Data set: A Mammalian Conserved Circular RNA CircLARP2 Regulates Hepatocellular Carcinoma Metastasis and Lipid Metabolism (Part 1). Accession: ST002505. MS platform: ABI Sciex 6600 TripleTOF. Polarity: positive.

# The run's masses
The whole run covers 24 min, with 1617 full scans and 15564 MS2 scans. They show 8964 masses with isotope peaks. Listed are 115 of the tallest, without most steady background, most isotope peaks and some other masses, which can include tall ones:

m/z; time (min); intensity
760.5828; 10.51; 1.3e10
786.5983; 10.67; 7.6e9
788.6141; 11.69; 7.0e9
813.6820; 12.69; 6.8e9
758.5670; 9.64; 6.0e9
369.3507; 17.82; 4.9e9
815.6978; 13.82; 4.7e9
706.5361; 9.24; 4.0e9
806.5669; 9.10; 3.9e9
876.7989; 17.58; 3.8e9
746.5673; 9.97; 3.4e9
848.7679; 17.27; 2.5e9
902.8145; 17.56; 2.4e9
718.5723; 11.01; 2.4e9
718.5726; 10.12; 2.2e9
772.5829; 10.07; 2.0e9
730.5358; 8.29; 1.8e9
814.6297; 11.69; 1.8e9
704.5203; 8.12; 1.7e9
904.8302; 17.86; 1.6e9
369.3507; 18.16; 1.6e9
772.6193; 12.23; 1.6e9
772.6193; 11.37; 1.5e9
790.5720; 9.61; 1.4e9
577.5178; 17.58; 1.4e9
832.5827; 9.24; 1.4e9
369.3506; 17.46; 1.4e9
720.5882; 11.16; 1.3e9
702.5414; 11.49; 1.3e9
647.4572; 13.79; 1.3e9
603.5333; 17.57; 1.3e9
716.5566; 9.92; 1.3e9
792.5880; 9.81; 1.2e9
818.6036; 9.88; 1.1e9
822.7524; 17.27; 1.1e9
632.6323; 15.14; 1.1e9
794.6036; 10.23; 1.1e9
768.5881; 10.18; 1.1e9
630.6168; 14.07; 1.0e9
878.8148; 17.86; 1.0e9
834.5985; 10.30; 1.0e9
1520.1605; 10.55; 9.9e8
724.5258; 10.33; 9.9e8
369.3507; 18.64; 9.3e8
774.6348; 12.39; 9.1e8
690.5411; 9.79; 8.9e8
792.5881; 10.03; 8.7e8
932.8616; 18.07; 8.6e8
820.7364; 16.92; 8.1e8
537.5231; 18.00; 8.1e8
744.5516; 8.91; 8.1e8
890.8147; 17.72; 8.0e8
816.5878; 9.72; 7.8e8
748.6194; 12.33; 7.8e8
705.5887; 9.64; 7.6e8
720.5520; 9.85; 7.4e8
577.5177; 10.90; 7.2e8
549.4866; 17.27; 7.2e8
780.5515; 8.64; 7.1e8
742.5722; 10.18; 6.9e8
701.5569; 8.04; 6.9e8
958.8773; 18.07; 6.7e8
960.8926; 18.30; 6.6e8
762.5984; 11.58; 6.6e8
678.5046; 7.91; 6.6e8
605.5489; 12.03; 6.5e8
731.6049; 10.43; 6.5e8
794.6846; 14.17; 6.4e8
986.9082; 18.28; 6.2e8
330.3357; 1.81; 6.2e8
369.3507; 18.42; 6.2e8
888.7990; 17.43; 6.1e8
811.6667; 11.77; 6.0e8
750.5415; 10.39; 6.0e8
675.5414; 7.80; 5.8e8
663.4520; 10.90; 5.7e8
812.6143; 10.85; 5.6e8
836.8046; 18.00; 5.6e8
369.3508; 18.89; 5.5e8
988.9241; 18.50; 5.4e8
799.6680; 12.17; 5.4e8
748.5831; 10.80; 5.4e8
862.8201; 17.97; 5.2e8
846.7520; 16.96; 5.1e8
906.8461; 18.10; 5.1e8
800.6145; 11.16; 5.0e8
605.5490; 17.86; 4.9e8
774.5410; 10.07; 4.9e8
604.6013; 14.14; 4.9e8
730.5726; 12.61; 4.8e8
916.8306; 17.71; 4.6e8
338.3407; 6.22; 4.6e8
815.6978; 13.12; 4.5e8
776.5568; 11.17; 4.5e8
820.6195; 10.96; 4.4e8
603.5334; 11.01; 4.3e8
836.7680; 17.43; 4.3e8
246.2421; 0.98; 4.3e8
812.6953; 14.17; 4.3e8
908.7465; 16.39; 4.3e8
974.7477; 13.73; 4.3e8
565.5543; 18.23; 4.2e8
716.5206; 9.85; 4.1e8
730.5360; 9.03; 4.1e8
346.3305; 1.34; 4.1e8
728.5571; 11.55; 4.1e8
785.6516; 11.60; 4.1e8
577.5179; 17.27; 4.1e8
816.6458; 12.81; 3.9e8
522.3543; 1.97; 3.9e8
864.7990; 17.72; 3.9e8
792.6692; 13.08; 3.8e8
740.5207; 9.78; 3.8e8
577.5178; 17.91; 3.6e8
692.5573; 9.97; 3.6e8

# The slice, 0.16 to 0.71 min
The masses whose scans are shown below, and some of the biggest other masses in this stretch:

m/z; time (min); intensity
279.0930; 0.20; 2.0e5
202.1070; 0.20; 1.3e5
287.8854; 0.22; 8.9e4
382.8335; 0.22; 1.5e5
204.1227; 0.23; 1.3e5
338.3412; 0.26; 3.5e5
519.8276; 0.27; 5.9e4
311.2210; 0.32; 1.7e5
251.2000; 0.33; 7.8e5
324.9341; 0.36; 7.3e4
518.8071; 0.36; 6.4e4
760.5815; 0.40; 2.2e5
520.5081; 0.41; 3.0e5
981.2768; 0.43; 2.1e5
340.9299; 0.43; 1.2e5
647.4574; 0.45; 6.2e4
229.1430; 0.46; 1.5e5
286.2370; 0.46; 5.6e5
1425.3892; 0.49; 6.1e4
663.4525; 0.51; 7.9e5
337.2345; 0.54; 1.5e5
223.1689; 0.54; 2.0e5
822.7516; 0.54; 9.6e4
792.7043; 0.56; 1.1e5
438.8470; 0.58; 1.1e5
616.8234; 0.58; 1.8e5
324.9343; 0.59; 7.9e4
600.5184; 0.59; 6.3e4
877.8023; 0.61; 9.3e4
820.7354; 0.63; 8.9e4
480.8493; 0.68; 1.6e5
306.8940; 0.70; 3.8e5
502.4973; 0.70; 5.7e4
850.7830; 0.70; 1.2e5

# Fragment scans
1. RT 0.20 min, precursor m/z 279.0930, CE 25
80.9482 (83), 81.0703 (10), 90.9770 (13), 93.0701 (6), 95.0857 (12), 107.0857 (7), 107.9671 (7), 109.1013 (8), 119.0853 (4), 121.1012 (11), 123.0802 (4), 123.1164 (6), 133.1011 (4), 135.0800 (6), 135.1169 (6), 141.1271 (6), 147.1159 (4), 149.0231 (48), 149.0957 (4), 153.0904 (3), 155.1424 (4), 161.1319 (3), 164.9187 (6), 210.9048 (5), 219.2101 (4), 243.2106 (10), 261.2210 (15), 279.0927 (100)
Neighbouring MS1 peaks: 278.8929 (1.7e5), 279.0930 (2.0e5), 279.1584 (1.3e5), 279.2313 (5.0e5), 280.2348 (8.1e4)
Tentative composition C18H16OP+. The call may need more than this one scan. The spectrum may be mixed.

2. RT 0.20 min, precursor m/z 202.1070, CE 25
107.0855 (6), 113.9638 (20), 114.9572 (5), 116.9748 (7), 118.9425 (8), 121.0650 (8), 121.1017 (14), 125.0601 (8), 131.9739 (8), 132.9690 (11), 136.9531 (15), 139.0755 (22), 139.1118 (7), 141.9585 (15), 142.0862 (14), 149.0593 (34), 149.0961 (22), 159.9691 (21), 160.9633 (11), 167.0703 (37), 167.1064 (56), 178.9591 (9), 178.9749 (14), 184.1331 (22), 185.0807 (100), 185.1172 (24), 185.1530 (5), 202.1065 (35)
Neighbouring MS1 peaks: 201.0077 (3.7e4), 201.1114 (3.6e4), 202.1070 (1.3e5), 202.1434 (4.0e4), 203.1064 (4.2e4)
Neutral losses: NH3 to 185.0807, H2O + NH3 to 167.0703, C2H4O2 to 142.0862. Fragments: 185.0807 C9H13O4+, 167.0703 C9H11O3+, 149.0593 C9H9O2+, 139.0755 C8H11O2+, 125.0601 C7H9O2+, 121.0650 C8H9O+. Composition C9H16NO4+; not identified further.

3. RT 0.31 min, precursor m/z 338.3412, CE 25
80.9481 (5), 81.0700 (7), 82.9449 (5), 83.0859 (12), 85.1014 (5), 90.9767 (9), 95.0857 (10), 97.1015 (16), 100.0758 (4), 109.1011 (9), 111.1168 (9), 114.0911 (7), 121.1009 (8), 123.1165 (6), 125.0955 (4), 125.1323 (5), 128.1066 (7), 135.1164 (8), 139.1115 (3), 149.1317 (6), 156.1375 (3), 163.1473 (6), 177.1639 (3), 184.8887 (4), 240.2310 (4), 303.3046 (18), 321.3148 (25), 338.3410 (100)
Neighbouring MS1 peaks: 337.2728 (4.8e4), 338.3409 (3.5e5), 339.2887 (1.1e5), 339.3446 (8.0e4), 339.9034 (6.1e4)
Peaks explained: 321.3148 C22H41O+, 303.3046 C22H39+, 97.1015 C7H13+, 83.0859 C6H11+. Ion C22H44NO+, likely [M+H]+ of C22H43NO; structure open. Likely class: Fatty Acyls.

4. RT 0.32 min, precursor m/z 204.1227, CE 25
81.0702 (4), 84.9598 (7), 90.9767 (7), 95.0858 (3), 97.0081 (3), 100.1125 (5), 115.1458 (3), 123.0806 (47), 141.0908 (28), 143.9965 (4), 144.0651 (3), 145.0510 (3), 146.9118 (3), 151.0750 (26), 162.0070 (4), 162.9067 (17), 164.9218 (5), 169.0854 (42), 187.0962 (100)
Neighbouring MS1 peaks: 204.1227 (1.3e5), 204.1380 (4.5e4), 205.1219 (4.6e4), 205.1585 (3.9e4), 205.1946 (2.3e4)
Neutral losses: NH3 to 187.0962, H2O + NH3 to 169.0854. Assigned ions: 187.0962 C9H15O4+, 169.0854 C9H13O3+, 123.0806 C8H11O+. Ion C9H18NO4+, likely [M+NH4]+ of C9H14O4; structure open.

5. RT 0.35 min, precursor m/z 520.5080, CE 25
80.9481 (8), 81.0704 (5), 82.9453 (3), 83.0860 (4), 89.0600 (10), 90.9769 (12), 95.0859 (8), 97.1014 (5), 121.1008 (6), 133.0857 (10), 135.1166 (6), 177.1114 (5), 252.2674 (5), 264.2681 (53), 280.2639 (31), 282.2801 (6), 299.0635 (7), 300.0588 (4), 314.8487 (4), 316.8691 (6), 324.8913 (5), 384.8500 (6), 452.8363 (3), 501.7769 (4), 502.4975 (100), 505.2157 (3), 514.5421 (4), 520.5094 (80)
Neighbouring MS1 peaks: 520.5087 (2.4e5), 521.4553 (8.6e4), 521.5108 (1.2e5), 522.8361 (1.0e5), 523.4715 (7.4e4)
Peaks explained: 502.4975 C34H64NO+, 280.2639 C18H34NO+, 264.2681 C18H34N+, 95.0859 C7H11+. [M+H-H2O]+ of Cer 18:1;O2/16:0, C34H67NO3 (rule-based lipid annotation).

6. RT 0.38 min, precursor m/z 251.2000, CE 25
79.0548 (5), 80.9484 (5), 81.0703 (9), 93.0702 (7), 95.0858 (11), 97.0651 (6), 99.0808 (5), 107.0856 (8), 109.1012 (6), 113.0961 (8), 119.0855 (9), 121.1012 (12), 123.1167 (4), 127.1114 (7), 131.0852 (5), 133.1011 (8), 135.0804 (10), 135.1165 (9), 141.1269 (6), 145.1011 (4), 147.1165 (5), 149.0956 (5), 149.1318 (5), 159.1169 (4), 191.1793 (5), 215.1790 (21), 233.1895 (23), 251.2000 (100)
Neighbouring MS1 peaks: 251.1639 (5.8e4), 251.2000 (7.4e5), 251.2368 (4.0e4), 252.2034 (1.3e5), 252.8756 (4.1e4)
Peaks explained: 233.1895 C16H25O+, 215.1790 C16H23+, 121.1012 C9H13+. Composition C16H27O2+; not identified further.

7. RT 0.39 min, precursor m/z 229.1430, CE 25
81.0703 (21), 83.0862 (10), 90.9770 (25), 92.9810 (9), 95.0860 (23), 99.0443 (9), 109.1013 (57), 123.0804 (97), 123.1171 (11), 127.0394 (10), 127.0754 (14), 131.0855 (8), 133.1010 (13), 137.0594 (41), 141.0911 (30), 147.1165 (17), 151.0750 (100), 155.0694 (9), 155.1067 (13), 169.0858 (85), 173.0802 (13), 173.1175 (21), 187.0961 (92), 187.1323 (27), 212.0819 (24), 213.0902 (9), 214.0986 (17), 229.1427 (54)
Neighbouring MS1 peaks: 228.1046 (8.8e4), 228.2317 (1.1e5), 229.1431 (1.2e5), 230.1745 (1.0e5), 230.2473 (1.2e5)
Peaks explained: 187.0961 C9H15O4+, 169.0858 C9H13O3+, 151.0750 C9H11O2+, 123.0804 C8H11O+. Ion C12H21O4+, likely [M+H]+ of C12H20O4; structure open.

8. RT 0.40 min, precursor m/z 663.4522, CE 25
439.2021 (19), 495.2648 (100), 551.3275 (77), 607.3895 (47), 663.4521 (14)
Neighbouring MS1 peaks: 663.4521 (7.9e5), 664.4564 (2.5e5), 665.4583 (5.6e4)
Fragments: 551.3275 C34H48O4P+, 495.2648 C30H40O4P+. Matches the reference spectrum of Tris(2,4-di-tert-butylphenyl)phosphate. Formula C42H63O4P, ion [M+H]+, structure c1c(C(C)(C)C)ccc(OP(=O)(Oc2ccc(C(C)(C)C)cc2C(C)(C)C)Oc2ccc(C(C)(C)C)cc2C(C)(C)C)c1C(C)(C)C. Class: Organic acids and derivatives > Organic phosphoric acids and derivatives.

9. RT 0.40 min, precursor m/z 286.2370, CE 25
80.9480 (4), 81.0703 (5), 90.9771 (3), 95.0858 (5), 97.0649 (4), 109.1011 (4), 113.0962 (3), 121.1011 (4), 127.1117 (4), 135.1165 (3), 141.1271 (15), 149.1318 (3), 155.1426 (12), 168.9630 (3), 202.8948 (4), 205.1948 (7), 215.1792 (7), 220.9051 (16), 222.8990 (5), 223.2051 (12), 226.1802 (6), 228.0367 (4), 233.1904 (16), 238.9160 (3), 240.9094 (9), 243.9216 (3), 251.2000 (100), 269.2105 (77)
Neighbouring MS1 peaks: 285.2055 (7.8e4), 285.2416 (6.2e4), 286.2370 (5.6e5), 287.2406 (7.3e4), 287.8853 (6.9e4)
Fragments: 269.2105 C16H29O3+, 251.2000 C16H27O2+, 233.1904 C16H25O+, 223.2051 C15H27O+, 155.1426 C10H19O+, 141.1271 C9H17O+. Ion C16H32NO3+, likely [M+NH4]+ of C16H28O3; structure open.

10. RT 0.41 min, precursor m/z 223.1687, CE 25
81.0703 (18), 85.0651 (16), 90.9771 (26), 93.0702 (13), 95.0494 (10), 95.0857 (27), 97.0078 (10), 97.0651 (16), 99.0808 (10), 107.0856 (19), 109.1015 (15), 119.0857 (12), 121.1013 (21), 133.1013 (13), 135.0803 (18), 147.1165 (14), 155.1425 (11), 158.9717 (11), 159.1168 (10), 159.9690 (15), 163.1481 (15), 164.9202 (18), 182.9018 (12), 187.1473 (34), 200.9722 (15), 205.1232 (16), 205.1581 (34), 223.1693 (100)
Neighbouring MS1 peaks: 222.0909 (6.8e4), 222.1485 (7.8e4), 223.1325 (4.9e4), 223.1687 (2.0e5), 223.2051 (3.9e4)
Fragments: 205.1581 C14H21O+, 187.1473 C14H19+, 121.1013 C9H13+, 95.0857 C7H11+. Composition C14H23O2+; not identified further.

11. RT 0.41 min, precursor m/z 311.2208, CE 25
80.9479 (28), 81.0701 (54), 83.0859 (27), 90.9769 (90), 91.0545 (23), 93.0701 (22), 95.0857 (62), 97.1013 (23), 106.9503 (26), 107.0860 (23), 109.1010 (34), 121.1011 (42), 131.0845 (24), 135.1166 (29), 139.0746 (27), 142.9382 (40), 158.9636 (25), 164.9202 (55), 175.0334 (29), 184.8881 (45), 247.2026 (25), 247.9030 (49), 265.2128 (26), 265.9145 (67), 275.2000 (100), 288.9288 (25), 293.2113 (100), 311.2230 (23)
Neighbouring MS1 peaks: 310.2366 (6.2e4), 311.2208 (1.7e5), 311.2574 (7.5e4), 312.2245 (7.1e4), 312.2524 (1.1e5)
Fragment formulas: 293.2113 C18H29O3+, 275.2000 C18H27O2+. Composition C18H31O4+; not identified further.

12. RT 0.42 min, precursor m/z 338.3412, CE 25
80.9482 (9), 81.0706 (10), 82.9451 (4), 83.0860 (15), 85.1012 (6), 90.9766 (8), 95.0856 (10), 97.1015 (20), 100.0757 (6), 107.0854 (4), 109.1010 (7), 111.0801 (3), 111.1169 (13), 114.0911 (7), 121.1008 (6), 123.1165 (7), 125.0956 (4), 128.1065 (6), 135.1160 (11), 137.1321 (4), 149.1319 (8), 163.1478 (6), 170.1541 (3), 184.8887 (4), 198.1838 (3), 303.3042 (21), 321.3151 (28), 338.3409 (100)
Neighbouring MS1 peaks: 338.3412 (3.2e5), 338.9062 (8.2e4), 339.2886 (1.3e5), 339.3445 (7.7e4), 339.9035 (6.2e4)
Assigned ions: 321.3151 C22H41O+, 303.3042 C22H39+, 97.1015 C7H13+, 83.0860 C6H11+. Ion C22H44NO+, likely [M+H]+ of C22H43NO; structure open. Likely class: Fatty Acyls.

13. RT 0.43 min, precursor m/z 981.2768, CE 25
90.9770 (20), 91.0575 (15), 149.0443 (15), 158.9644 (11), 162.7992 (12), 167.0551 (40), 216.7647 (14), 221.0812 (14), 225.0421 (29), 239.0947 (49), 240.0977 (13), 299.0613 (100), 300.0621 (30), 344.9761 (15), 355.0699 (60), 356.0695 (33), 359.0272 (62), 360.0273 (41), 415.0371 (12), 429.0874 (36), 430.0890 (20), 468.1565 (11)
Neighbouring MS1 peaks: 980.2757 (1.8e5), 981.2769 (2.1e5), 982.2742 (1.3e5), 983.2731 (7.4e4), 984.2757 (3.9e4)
Likely siloxane background ion.

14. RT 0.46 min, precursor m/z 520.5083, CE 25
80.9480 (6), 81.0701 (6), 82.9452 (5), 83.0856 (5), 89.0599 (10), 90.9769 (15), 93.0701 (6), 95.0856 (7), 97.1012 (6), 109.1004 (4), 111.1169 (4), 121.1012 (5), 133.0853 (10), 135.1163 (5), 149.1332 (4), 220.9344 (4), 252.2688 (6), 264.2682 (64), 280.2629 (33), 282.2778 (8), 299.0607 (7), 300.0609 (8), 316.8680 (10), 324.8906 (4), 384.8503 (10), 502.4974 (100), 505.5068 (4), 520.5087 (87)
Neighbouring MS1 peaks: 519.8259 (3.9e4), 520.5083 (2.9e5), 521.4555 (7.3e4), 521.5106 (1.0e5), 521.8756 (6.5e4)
Assigned ions: 502.4974 C34H64NO+, 280.2629 C18H34NO+, 264.2682 C18H34N+. ceramide; Cer 18:1;O2/16:0; C34H67NO3; [M+H-H2O]+.

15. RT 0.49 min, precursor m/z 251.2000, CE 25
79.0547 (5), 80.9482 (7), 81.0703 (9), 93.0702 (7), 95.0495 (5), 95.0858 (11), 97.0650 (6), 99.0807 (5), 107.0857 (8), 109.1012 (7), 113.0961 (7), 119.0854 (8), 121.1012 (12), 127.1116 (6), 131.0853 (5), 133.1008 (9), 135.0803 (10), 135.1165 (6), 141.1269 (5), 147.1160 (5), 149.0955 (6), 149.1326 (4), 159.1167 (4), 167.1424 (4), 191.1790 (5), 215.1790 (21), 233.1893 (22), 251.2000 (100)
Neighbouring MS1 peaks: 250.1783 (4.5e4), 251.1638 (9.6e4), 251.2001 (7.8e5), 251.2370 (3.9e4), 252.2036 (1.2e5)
Fragments: 233.1893 C16H25O+, 215.1790 C16H23+, 121.1012 C9H13+. Composition C16H27O2+; not identified further.

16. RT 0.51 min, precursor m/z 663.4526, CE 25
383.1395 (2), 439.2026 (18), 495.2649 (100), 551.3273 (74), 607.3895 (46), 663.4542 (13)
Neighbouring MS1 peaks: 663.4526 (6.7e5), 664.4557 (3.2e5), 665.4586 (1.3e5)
Assigned ions: 551.3273 C34H48O4P+, 495.2649 C30H40O4P+, 439.2026 C26H32O4P+. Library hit: Tris(2,4-di-tert-butylphenyl)phosphate; C42H63O4P; [M+H]+; CC(C)(C)c1ccc(OP(=O)(Oc2ccc(C(C)(C)C)cc2C(C)(C)C)Oc2ccc(C(C)(C)C)cc2C(C)(C)C)c(C(C)(C)C)c1. (Organic acids and derivatives / Organic phosphoric acids and derivatives)

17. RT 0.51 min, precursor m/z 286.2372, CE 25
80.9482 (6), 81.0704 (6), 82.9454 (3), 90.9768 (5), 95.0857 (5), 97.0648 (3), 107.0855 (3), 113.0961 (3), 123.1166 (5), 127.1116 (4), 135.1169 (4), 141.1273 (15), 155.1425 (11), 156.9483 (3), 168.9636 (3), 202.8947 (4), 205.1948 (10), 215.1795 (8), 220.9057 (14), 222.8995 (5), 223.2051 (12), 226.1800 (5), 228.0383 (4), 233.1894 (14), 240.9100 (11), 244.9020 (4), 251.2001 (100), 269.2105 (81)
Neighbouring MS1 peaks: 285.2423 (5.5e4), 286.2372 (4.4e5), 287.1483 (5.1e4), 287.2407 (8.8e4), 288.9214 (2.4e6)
Assigned product ions: 269.2105 C16H29O3+, 251.2001 C16H27O2+, 233.1894 C16H25O+, 141.1273 C9H17O+. Ion C16H32NO3+, likely [M+NH4]+ of C16H28O3; structure open.

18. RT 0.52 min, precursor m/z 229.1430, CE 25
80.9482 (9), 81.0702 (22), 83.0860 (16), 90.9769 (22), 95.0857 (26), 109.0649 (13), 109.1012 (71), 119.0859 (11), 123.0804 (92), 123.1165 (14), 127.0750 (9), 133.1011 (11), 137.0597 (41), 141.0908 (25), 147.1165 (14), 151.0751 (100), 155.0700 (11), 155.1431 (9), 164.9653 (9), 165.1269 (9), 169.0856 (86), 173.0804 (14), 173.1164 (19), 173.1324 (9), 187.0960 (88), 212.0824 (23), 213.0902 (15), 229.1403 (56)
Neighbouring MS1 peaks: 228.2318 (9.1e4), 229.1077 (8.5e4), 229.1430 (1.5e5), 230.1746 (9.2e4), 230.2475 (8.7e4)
Assigned product ions: 187.0960 C9H15O4+, 169.0856 C9H13O3+, 151.0751 C9H11O2+, 123.0804 C8H11O+, 109.1012 C8H13+, 95.0857 C7H11+. Ion C12H21O4+, likely [M+H]+ of C12H20O4; structure open.

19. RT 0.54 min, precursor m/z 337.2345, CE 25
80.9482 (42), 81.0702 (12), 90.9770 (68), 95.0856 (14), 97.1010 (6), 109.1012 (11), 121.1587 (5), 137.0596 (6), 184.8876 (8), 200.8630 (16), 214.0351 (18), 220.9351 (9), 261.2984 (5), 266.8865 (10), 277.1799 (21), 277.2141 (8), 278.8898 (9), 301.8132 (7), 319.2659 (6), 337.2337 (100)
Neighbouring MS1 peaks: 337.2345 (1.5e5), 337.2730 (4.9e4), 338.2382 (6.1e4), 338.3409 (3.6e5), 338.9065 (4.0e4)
Neutral losses: C2H4O2 to 277.2141. Composition C18H34NaO4+; not identified further. This ion alone may not settle the call.

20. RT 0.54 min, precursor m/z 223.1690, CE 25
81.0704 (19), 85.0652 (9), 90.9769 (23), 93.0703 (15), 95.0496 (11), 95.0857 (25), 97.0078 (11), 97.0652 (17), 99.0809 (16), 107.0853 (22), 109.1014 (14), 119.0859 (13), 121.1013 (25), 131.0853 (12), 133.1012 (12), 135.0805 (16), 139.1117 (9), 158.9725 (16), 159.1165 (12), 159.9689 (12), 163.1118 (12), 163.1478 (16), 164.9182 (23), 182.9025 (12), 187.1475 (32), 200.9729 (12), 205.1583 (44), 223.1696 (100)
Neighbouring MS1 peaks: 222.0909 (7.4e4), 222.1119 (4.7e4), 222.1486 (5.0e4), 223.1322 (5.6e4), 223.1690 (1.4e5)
Assigned ions: 205.1583 C14H21O+, 187.1475 C14H19+, 121.1013 C9H13+, 95.0857 C7H11+. Composition C14H23O2+; not identified further.

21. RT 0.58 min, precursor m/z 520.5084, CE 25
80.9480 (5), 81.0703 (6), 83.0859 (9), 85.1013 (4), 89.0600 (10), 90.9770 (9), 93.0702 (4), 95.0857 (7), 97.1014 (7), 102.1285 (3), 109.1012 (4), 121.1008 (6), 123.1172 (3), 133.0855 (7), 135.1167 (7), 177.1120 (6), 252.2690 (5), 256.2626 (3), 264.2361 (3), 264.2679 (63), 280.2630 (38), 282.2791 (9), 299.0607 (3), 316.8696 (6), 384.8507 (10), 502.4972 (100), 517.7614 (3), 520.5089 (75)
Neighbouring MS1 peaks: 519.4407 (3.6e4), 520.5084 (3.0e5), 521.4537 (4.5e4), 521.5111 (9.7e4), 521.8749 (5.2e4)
Peaks explained: 502.4972 C34H64NO+, 282.2791 C18H36NO+, 280.2630 C18H34NO+, 264.2679 C18H34N+, 95.0857 C7H11+, 83.0859 C6H11+. The fragments point to ceramide: Cer 18:1;O2/16:0, C34H67NO3, [M+H-H2O]+.

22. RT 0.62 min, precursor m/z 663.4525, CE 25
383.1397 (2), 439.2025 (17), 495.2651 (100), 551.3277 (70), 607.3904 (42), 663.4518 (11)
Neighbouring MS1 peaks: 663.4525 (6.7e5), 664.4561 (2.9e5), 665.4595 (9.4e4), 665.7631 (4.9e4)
Neutral losses: C4H8 (butene) to 607.3904. Tris(2,4-di-tert-butylphenyl)phosphate, C42H63O4P, [M+H]+, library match (level 2). SMILES CC(C)(C)c1ccc(OP(=O)(Oc2ccc(C(C)(C)C)cc2C(C)(C)C)Oc2ccc(C(C)(C)C)cc2C(C)(C)C)c(C(C)(C)C)c1. (Organic acids and derivatives / Organic phosphoric acids and derivatives)

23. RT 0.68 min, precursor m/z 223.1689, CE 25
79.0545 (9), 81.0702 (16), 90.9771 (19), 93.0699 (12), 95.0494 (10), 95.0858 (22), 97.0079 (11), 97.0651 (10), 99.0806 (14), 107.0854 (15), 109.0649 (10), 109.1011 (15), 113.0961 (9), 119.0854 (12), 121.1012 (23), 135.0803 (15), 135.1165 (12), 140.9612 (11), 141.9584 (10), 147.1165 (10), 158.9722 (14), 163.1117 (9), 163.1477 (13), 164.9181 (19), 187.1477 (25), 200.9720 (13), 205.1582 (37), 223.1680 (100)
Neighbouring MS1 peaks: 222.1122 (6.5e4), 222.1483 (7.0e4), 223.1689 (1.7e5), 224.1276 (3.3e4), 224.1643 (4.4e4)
Peaks explained: 205.1582 C14H21O+, 187.1477 C14H19+, 135.0803 C9H11O+, 121.1012 C9H13+, 95.0858 C7H11+, 81.0702 C6H9+. Composition C14H23O2+; not identified further.

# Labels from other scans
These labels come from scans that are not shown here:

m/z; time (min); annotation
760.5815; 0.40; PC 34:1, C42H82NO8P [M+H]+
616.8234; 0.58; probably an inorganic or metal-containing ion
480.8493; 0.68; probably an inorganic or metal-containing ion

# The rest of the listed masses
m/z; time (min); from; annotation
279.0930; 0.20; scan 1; tentatively C18H16OP+ (the spectrum may be mixed)
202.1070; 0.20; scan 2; probably C9H16NO4+
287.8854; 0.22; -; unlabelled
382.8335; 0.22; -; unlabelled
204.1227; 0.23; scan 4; probably C9H14O4 [M+NH4]+
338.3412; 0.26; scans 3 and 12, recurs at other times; probably C22H43NO [M+H]+ (perhaps background, or a peak's tail)
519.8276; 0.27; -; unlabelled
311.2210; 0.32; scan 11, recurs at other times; C18H31O4+ (perhaps background, or a peak's tail)
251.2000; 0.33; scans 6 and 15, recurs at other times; C16H27O2+ (perhaps background, or a peak's tail)
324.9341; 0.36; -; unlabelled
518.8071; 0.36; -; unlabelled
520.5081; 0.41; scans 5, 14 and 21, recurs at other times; Cer 18:1;O2/16:0, C34H67NO3 [M+H-H2O]+ (perhaps background, or a peak's tail)
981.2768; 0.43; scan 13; probably a siloxane background ion
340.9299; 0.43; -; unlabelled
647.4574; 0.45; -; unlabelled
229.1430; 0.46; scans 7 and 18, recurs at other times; probably C12H20O4 [M+H]+ (perhaps background, or a peak's tail)
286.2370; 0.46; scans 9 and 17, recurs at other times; probably C16H28O3 [M+NH4]+ (perhaps background, or a peak's tail)
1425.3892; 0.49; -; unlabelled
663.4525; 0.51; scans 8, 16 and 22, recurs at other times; putatively Tris(2,4-di-tert-butylphenyl)phosphate, C42H63O4P [M+H]+, usually a lab contaminant (perhaps background, or a peak's tail)
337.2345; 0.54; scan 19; probably C18H34NaO4+
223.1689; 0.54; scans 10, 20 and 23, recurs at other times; C14H23O2+ (perhaps background, or a peak's tail)
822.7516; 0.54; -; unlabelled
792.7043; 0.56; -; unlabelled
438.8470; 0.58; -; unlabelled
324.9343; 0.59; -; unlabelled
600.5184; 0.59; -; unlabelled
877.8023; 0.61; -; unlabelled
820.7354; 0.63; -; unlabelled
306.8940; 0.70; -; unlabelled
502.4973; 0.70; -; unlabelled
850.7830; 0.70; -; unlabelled